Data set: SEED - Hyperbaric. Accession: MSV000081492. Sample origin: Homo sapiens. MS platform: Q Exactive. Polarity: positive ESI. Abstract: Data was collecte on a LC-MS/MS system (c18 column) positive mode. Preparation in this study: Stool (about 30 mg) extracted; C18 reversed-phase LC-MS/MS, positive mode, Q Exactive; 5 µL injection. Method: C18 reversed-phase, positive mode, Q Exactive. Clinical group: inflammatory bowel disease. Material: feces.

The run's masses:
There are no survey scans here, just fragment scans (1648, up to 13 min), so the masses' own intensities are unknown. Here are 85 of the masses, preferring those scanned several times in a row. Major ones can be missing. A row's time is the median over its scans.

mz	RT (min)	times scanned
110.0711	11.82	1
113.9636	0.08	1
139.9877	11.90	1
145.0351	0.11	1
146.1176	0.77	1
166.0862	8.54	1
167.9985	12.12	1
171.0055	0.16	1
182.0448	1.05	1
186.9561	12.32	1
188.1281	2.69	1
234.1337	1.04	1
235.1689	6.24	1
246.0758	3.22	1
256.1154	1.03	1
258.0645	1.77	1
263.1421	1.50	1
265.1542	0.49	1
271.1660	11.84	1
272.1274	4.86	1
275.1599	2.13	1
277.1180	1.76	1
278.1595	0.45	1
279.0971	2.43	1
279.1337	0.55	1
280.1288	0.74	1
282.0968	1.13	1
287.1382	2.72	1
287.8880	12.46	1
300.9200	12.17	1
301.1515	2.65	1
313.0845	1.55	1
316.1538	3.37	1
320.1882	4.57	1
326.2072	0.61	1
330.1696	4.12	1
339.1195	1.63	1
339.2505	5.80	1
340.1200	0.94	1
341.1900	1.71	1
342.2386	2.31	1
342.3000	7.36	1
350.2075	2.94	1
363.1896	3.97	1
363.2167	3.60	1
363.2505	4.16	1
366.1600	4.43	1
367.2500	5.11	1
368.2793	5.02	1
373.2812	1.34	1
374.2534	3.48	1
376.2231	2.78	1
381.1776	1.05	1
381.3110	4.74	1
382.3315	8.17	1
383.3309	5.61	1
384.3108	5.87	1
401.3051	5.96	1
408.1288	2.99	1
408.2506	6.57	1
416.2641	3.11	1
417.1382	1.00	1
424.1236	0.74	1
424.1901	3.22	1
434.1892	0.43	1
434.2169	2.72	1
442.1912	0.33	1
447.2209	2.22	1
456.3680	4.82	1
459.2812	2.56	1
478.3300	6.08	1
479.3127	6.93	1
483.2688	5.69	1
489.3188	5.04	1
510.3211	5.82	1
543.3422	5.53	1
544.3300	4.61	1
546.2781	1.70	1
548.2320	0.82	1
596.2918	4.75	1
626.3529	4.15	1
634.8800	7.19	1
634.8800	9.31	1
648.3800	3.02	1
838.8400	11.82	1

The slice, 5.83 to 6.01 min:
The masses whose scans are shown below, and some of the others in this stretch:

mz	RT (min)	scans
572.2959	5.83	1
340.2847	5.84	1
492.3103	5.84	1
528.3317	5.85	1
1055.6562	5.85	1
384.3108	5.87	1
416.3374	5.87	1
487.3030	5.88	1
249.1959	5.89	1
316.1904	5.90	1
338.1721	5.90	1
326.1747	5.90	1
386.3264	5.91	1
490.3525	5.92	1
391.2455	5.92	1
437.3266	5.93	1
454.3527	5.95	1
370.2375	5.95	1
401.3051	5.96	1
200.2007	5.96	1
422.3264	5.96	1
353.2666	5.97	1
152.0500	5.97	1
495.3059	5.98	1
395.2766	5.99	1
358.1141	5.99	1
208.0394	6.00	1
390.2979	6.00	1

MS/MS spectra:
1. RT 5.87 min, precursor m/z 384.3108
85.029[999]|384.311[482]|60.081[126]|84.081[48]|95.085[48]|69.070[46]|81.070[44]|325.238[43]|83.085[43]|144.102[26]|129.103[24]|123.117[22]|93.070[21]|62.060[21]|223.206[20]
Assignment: [M+H]+ of CAR 15:1, C22H41NO4 (rule-based lipid annotation). The chain is known only by its carbons and double bonds.
Annotated peaks: 384.311 = C22H42NO4+ precursor; 325.238 = C19H33O4+ (loss of C3H9N); 95.085 = C7H11+; 85.029 = C4H5O2+; 84.081 = C5H10N+; 83.085 = C6H11+; 81.070 = C6H9+; 69.070 = C5H9+; 60.081 = C3H10N+

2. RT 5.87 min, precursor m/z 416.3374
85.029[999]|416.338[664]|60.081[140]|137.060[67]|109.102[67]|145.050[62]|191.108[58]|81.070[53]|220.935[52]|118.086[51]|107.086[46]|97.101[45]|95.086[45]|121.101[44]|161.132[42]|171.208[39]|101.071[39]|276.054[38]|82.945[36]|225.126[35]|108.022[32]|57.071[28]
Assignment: Lipid: CAR 16:0;O (C23H45NO5, [M+H]+). Only the carbons, unsaturation and extra oxygens of the chain are known.
Annotated peaks: 416.338 = C23H46NO5+ precursor; 161.132 = C12H17+; 145.050 = C6H9O4+; 137.060 = C8H9O2+; 121.101 = C9H13+; 118.086 = C5H12NO2+; 109.102 = C8H13+; 107.086 = C8H11+; 97.101 = C7H13+; 95.086 = C7H11+; 85.029 = C4H5O2+; 81.070 = C6H9+; 60.081 = C3H10N+

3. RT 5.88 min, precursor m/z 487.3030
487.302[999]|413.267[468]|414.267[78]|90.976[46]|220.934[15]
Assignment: C27H44NaO6+; most likely C27H44O6 as [M+Na]+. No structure assigned.
Annotated peaks: 487.302 = C27H44NaO6+ precursor; 413.267 = C24H38NaO4+ (loss of C3H6O2)

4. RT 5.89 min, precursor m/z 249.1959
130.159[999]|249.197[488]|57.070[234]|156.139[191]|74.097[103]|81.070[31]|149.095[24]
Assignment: C15H25N2O+; most likely C15H24N2O as [M+H]+. No structure assigned.
Structure candidates for C15H24N2O [M+H]+, most likely first: 0.50 1,1-dibutyl-3-phenylurea, CCCCN(CCCC)C(=O)Nc1ccccc1; 0.20 CC(C)CN(CC(C)C)C(=O)Nc1ccccc1; 0.30 something else
Annotated peaks: 249.197 = C15H25N2O+ precursor; 156.139 = C9H18NO+ (loss of C6H7N); 130.159 = C8H20N+ (loss of C7H5NO); 74.097 = C4H12N+ (loss of C11H13NO); 57.070 = C4H9+ (loss of C11H16N2O)

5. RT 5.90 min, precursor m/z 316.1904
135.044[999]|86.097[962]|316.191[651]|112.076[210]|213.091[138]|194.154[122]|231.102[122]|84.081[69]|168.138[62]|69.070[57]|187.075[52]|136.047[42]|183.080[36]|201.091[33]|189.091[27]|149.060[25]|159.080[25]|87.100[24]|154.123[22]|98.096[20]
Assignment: Tentative: piperettine (C19H25NO3, [M+H]+), O=C(CCCCC=Cc1ccc2c(c1)OCO2)N1CCCCC1, or a close isomer.
Annotated peaks: 316.191 = C19H26NO3+ precursor; 231.102 = C14H15O3+ (loss of C5H11N); 213.091 = C14H13O2+ (loss of C5H13NO); 194.154 = C12H20NO+ (loss of C7H6O2); 189.091 = C12H13O2+ (loss of C7H13NO); 187.075 = C12H11O2+ (loss of C7H15NO); 135.044 = C8H7O2+ (loss of C11H19NO); 112.076 = C6H10NO+; 98.096 = C6H12N+; 86.097 = C5H12N+; 84.081 = C5H10N+

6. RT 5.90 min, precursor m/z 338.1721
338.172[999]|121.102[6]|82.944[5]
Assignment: Appears at about the same time as scan 5, and together they fit one molecule, C19H25NO3, as [M+H]+ there and [M+Na]+ here. Likely piperettine, O=C(CCCCC=Cc1ccc2c(c1)OCO2)N1CCCCC1 (C19H25NO3, [M+Na]+). Another ion of the same compound would help confirm this.
Annotated peaks: 338.172 = C19H25NNaO3+ precursor; 121.102 = C9H13+

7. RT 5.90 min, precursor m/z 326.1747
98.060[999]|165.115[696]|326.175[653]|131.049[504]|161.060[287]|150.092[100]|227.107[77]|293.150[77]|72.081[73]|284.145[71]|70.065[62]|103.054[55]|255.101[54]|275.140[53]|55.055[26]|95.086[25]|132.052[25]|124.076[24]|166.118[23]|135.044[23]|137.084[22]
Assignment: Composition C20H24NO3+; not identified further.
Annotated peaks: 326.175 = C20H24NO3+ precursor; 255.101 = C16H15O3+ (loss of C4H9N); 227.107 = C15H15O2+ (loss of C5H9NO); 165.115 = C10H15NO+•; 161.060 = C10H9O2+ (loss of C10H15NO); 150.092 = C9H12NO+ (loss of C11H12O2); 131.049 = C9H7O+ (loss of C11H17NO2); 103.054 = C8H7+; 98.060 = C5H8NO+; 72.081 = C4H10N+; 70.065 = C4H8N+

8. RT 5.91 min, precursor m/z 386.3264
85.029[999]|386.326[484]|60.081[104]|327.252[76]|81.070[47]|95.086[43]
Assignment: Level 3: CAR 15:0 | C22H43NO4 | [M+H]+.
Annotated peaks: 386.326 = C22H44NO4+ precursor; 95.086 = C7H11+; 85.029 = C4H5O2+; 81.070 = C6H9+; 60.081 = C3H10N+

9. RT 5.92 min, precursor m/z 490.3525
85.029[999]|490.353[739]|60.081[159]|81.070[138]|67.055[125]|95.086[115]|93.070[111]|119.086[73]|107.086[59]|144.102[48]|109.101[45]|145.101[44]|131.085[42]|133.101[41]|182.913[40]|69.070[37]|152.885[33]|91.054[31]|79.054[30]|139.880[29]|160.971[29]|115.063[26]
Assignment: A weak lead: CAR 22:5;O, C29H47NO5, [M+H]+.
Annotated peaks: 490.353 = C29H48NO5+ precursor; 145.101 = C11H13+; 144.102 = C7H14NO2+; 133.101 = C10H13+; 131.085 = C10H11+; 119.086 = C9H11+; 109.101 = C8H13+; 107.086 = C8H11+; 95.086 = C7H11+; 93.070 = C7H9+; 85.029 = C4H5O2+; 81.070 = C6H9+; 67.055 = C5H7+; 60.081 = C3H10N+

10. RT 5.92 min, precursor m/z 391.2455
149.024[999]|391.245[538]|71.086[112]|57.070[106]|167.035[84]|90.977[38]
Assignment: Tentative composition C21H36NaO5+. This spectrum alone may not be enough to confirm it.
Structure candidates for C21H36O5 [M+Na]+, most likely first: 0.06 1,2r-diacetoxy-4r-hydroxy-n-heptadeca-16-yne, C#CCCCCCCCCCCCC(O)CC(COC(C)=O)OC(C)=O; 0.06 [(2R,4R)-2-acetyloxy-1-hydroxyheptadec-16-yn-4-yl] acetate, C#CCCCCCCCCCCCC(CC(CO)OC(C)=O)OC(C)=O; 0.03 1,4r-diacetoxy-2r-hydroxy-n-heptadec-16-yne, C#CCCCCCCCCCCCC(CC(O)COC(C)=O)OC(C)=O; 0.85 something else
Annotated peaks: 391.245 = C21H36NaO5+ precursor; 167.035 = C8H7O4+; 149.024 = C8H5O3+; 71.086 = C5H11+; 57.070 = C4H9+

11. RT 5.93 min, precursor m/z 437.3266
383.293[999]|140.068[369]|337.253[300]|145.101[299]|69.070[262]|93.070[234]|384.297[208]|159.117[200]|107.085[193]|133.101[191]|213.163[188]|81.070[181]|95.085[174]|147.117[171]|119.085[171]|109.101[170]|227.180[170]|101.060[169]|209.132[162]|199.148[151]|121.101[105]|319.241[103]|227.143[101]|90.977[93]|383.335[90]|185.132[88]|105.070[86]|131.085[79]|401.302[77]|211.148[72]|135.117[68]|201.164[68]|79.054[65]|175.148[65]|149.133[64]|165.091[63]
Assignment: Tentative composition C26H45O5+.
Structure candidates for C26H44O5 [M+H]+, most likely first: 0.14 CCOC(=O)CCC(C)C1CCC2C3C(O)CC4CC(O)CCC4(C)C3CC(O)C12C; 0.11 CCC1C(O)C2C(CC(O)C3(C)C(C(C)CCC(=O)O)CCC23)C2(C)CCC(O)CC12; 0.04 CCC1C(O)C2C3CCC(C(C)CCC(=O)O)C3(C)CC(O)C2C2(C)CCC(O)CC12; 0.71 something else
Annotated peaks: 383.293 = C26H39O2+ (loss of 3 H2O); 337.253 = C24H33O+; 319.241 = C24H31+; 227.180 = C17H23+; 227.143 = C16H19O+; 213.163 = C16H21+; 211.148 = C16H19+; 209.132 = C16H17+; 201.164 = C15H21+; 199.148 = C15H19+; 185.132 = C14H17+; 175.148 = C13H19+; 165.091 = C10H13O2+; 159.117 = C12H15+; 149.133 = C11H17+; 147.117 = C11H15+; 145.101 = C11H13+; 135.117 = C10H15+; 133.101 = C10H13+; 131.085 = C10H11+; 121.101 = C9H13+; 119.085 = C9H11+; 109.101 = C8H13+; 107.085 = C8H11+; 105.070 = C8H9+; 101.060 = C5H9O2+; 95.085 = C7H11+; 93.070 = C7H9+; 81.070 = C6H9+; 79.054 = C6H7+; 69.070 = C5H9+

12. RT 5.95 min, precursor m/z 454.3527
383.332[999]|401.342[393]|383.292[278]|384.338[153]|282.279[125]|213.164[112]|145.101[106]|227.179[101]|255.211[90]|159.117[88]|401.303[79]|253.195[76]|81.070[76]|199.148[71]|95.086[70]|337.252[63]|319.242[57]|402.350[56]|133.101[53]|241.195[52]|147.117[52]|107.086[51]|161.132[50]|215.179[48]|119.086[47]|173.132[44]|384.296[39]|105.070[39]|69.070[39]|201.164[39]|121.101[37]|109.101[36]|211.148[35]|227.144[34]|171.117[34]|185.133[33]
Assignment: Composition C26H48NO5+; not identified further. This scan alone may not settle the call. Some main peaks are unassigned, so the spectrum may be mixed.

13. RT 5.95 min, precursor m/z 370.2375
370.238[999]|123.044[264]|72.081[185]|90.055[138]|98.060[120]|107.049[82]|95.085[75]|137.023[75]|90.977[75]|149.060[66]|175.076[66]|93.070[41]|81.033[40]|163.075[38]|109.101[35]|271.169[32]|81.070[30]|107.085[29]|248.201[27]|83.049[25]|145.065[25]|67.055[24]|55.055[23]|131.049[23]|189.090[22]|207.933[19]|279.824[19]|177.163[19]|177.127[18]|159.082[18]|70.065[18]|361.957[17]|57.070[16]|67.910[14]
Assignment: C23H32NO3+; most likely C23H31NO3 as [M+H]+. No structure assigned.
Structure candidates for C23H31NO3 [M+H]+, most likely first: 0.13 O=C(C=CC=CCCCCCCC=Cc1ccc(O)c(O)c1)N1CCCC1 (in silico); 0.87 something else
Annotated peaks: 370.238 = C23H32NO3+ precursor; 271.169 = C18H23O2+ (loss of C5H9NO); 248.201 = C16H26NO+ (loss of C7H6O2); 189.090 = C12H13O2+ (loss of C11H19NO); 177.163 = C13H21+ (loss of C10H11NO3); 177.127 = C12H17O+ (loss of C11H15NO2); 175.076 = C11H11O2+ (loss of C12H21NO); 163.075 = C10H11O2+; 149.060 = C9H9O2+; 145.065 = C10H9O+; 137.023 = C7H5O3+; 131.049 = C9H7O+; 123.044 = C7H7O2+; 109.101 = C8H13+; 107.085 = C8H11+; 107.049 = C7H7O+; 98.060 = C5H8NO+; 95.085 = C7H11+; 93.070 = C7H9+; 90.055 = C3H8NO2+; 83.049 = C5H7O+; 81.070 = C6H9+; 81.033 = C5H5O+; 72.081 = C4H10N+; 70.065 = C4H8N+; 67.055 = C5H7+; 57.070 = C4H9+; 55.055 = C4H7+

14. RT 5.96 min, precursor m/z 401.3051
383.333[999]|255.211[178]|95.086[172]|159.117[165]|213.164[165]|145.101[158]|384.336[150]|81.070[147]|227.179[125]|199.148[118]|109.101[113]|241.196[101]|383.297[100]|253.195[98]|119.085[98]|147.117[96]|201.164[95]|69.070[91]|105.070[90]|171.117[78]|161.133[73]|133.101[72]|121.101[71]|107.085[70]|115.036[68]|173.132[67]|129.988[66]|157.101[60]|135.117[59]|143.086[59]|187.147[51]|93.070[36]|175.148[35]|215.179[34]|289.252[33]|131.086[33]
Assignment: Composition C26H41O3+; not identified further.
Structure candidates, most likely first: 0.18 Inecalcitol, CC(CC#CC(C)(C)O)C1CCC2C(=CC=C3CC(O)CC(O)C3)CCCC21C as [M+H]+; 0.05 Dihomocholic acid, CC(CCCCC(=O)O)C1CCC2C3C(O)CC4CC(O)CCC4(C)C3CC(O)C12C as [M+H-2H2O]+; 0.03 Dihomoavicholic acid, CC(CCCCC(=O)O)C1C(O)CC2C3C(O)CC4CC(O)CCC4(C)C3CCC21C as [M+H-2H2O]+; 0.74 something else
Annotated peaks: 255.211 = C19H27+ (loss of C7H14O3); 253.195 = C19H25+ (loss of C7H16O3); 241.196 = C18H25+ (loss of C8H16O3); 227.179 = C17H23+ (loss of C9H18O3); 213.164 = C16H21+ (loss of C10H20O3); 201.164 = C15H21+; 199.148 = C15H19+; 187.147 = C14H19+; 173.132 = C13H17+; 171.117 = C13H15+; 161.133 = C12H17+; 159.117 = C12H15+; 157.101 = C12H13+; 147.117 = C11H15+; 145.101 = C11H13+; 143.086 = C11H11+; 135.117 = C10H15+; 133.101 = C10H13+; 121.101 = C9H13+; 119.085 = C9H11+; 109.101 = C8H13+; 107.085 = C8H11+; 105.070 = C8H9+; 95.086 = C7H11+; 81.070 = C6H9+; 69.070 = C5H9+

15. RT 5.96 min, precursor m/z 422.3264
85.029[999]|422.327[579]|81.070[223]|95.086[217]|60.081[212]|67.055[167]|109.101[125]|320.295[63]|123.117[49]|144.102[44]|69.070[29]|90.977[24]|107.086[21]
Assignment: Composition C25H44NO4+; not identified further. Likely class: Fatty Acyls.
Annotated peaks: 422.327 = C25H44NO4+ precursor; 320.295 = C21H38NO+ (loss of C4H6O3); 144.102 = C7H14NO2+; 123.117 = C9H15+; 109.101 = C8H13+; 95.086 = C7H11+; 85.029 = C4H5O2+; 81.070 = C6H9+; 67.055 = C5H7+; 60.081 = C3H10N+

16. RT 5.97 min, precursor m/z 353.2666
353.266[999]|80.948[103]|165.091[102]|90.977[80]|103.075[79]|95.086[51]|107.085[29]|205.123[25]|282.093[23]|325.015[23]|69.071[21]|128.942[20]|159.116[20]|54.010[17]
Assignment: Small ions: 107.085 C8H11+, 103.075 C5H11O2+, 95.086 C7H11+, 69.071 C5H9+.

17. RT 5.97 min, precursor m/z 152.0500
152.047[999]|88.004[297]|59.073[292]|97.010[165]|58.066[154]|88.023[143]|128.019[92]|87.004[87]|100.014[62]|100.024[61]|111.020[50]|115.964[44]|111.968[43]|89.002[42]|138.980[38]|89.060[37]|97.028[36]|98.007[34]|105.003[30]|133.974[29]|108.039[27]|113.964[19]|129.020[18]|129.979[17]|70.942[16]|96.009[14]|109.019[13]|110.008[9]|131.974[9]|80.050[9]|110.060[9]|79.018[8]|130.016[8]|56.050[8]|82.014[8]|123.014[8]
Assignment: Small ions: 89.060 C4H9O2+, 58.066 C3H8N+.

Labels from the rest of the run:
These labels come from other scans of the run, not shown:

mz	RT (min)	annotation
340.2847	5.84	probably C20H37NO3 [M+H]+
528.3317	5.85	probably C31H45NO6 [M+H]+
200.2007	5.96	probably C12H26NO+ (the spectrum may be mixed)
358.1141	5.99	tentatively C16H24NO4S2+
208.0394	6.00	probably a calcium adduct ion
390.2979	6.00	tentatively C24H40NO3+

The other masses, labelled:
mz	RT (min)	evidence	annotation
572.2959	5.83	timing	probably [M+2Na-H]+ of the molecule that gives 528.3317 (C31H45NO6)
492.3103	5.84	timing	probably [M+H-2H2O]+ of the molecule that gives 528.3317 (C31H45NO6)
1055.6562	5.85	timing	probably [2M+H]+ of the molecule that gives 528.3317 (C31H45NO6)
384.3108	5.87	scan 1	CAR 15:1, C22H41NO4 [M+H]+
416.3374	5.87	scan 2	CAR 16:0;O, C23H45NO5 [M+H]+
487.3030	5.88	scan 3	probably C27H44O6 [M+Na]+
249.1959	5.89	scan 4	probably C15H24N2O [M+H]+
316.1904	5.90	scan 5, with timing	probably [M+H]+ of the molecule that gives 338.1721 (likely piperettine)
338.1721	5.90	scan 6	likely piperettine, C19H25NO3 [M+Na]+
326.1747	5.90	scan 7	C20H24NO3+
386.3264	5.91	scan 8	CAR 15:0, C22H43NO4 [M+H]+
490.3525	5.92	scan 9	tentatively CAR 22:5;O, C29H47NO5 [M+H]+
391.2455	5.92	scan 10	tentatively C21H36NaO5+
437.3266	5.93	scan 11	tentatively C26H45O5+
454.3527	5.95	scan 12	probably C26H48NO5+ (the spectrum may be mixed)
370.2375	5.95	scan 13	probably C23H31NO3 [M+H]+
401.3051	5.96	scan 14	C26H41O3+
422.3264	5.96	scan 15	C25H44NO4+
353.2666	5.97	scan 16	no label
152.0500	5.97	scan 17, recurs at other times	no label (perhaps background, or a peak's tail)
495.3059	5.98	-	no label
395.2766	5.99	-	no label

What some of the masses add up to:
- At 5.85 min, 4 masses probably come from one molecule, C31H45NO6: 528.3317 [M+H]+, 492.3103 [M+H-2H2O]+, 572.2959 [M+2Na-H]+ and 1055.6562 [2M+H]+.
- At 5.90 min, 2 masses probably come from one molecule, likely piperettine (C19H25NO3): 338.1721 [M+Na]+ and 316.1904 [M+H]+.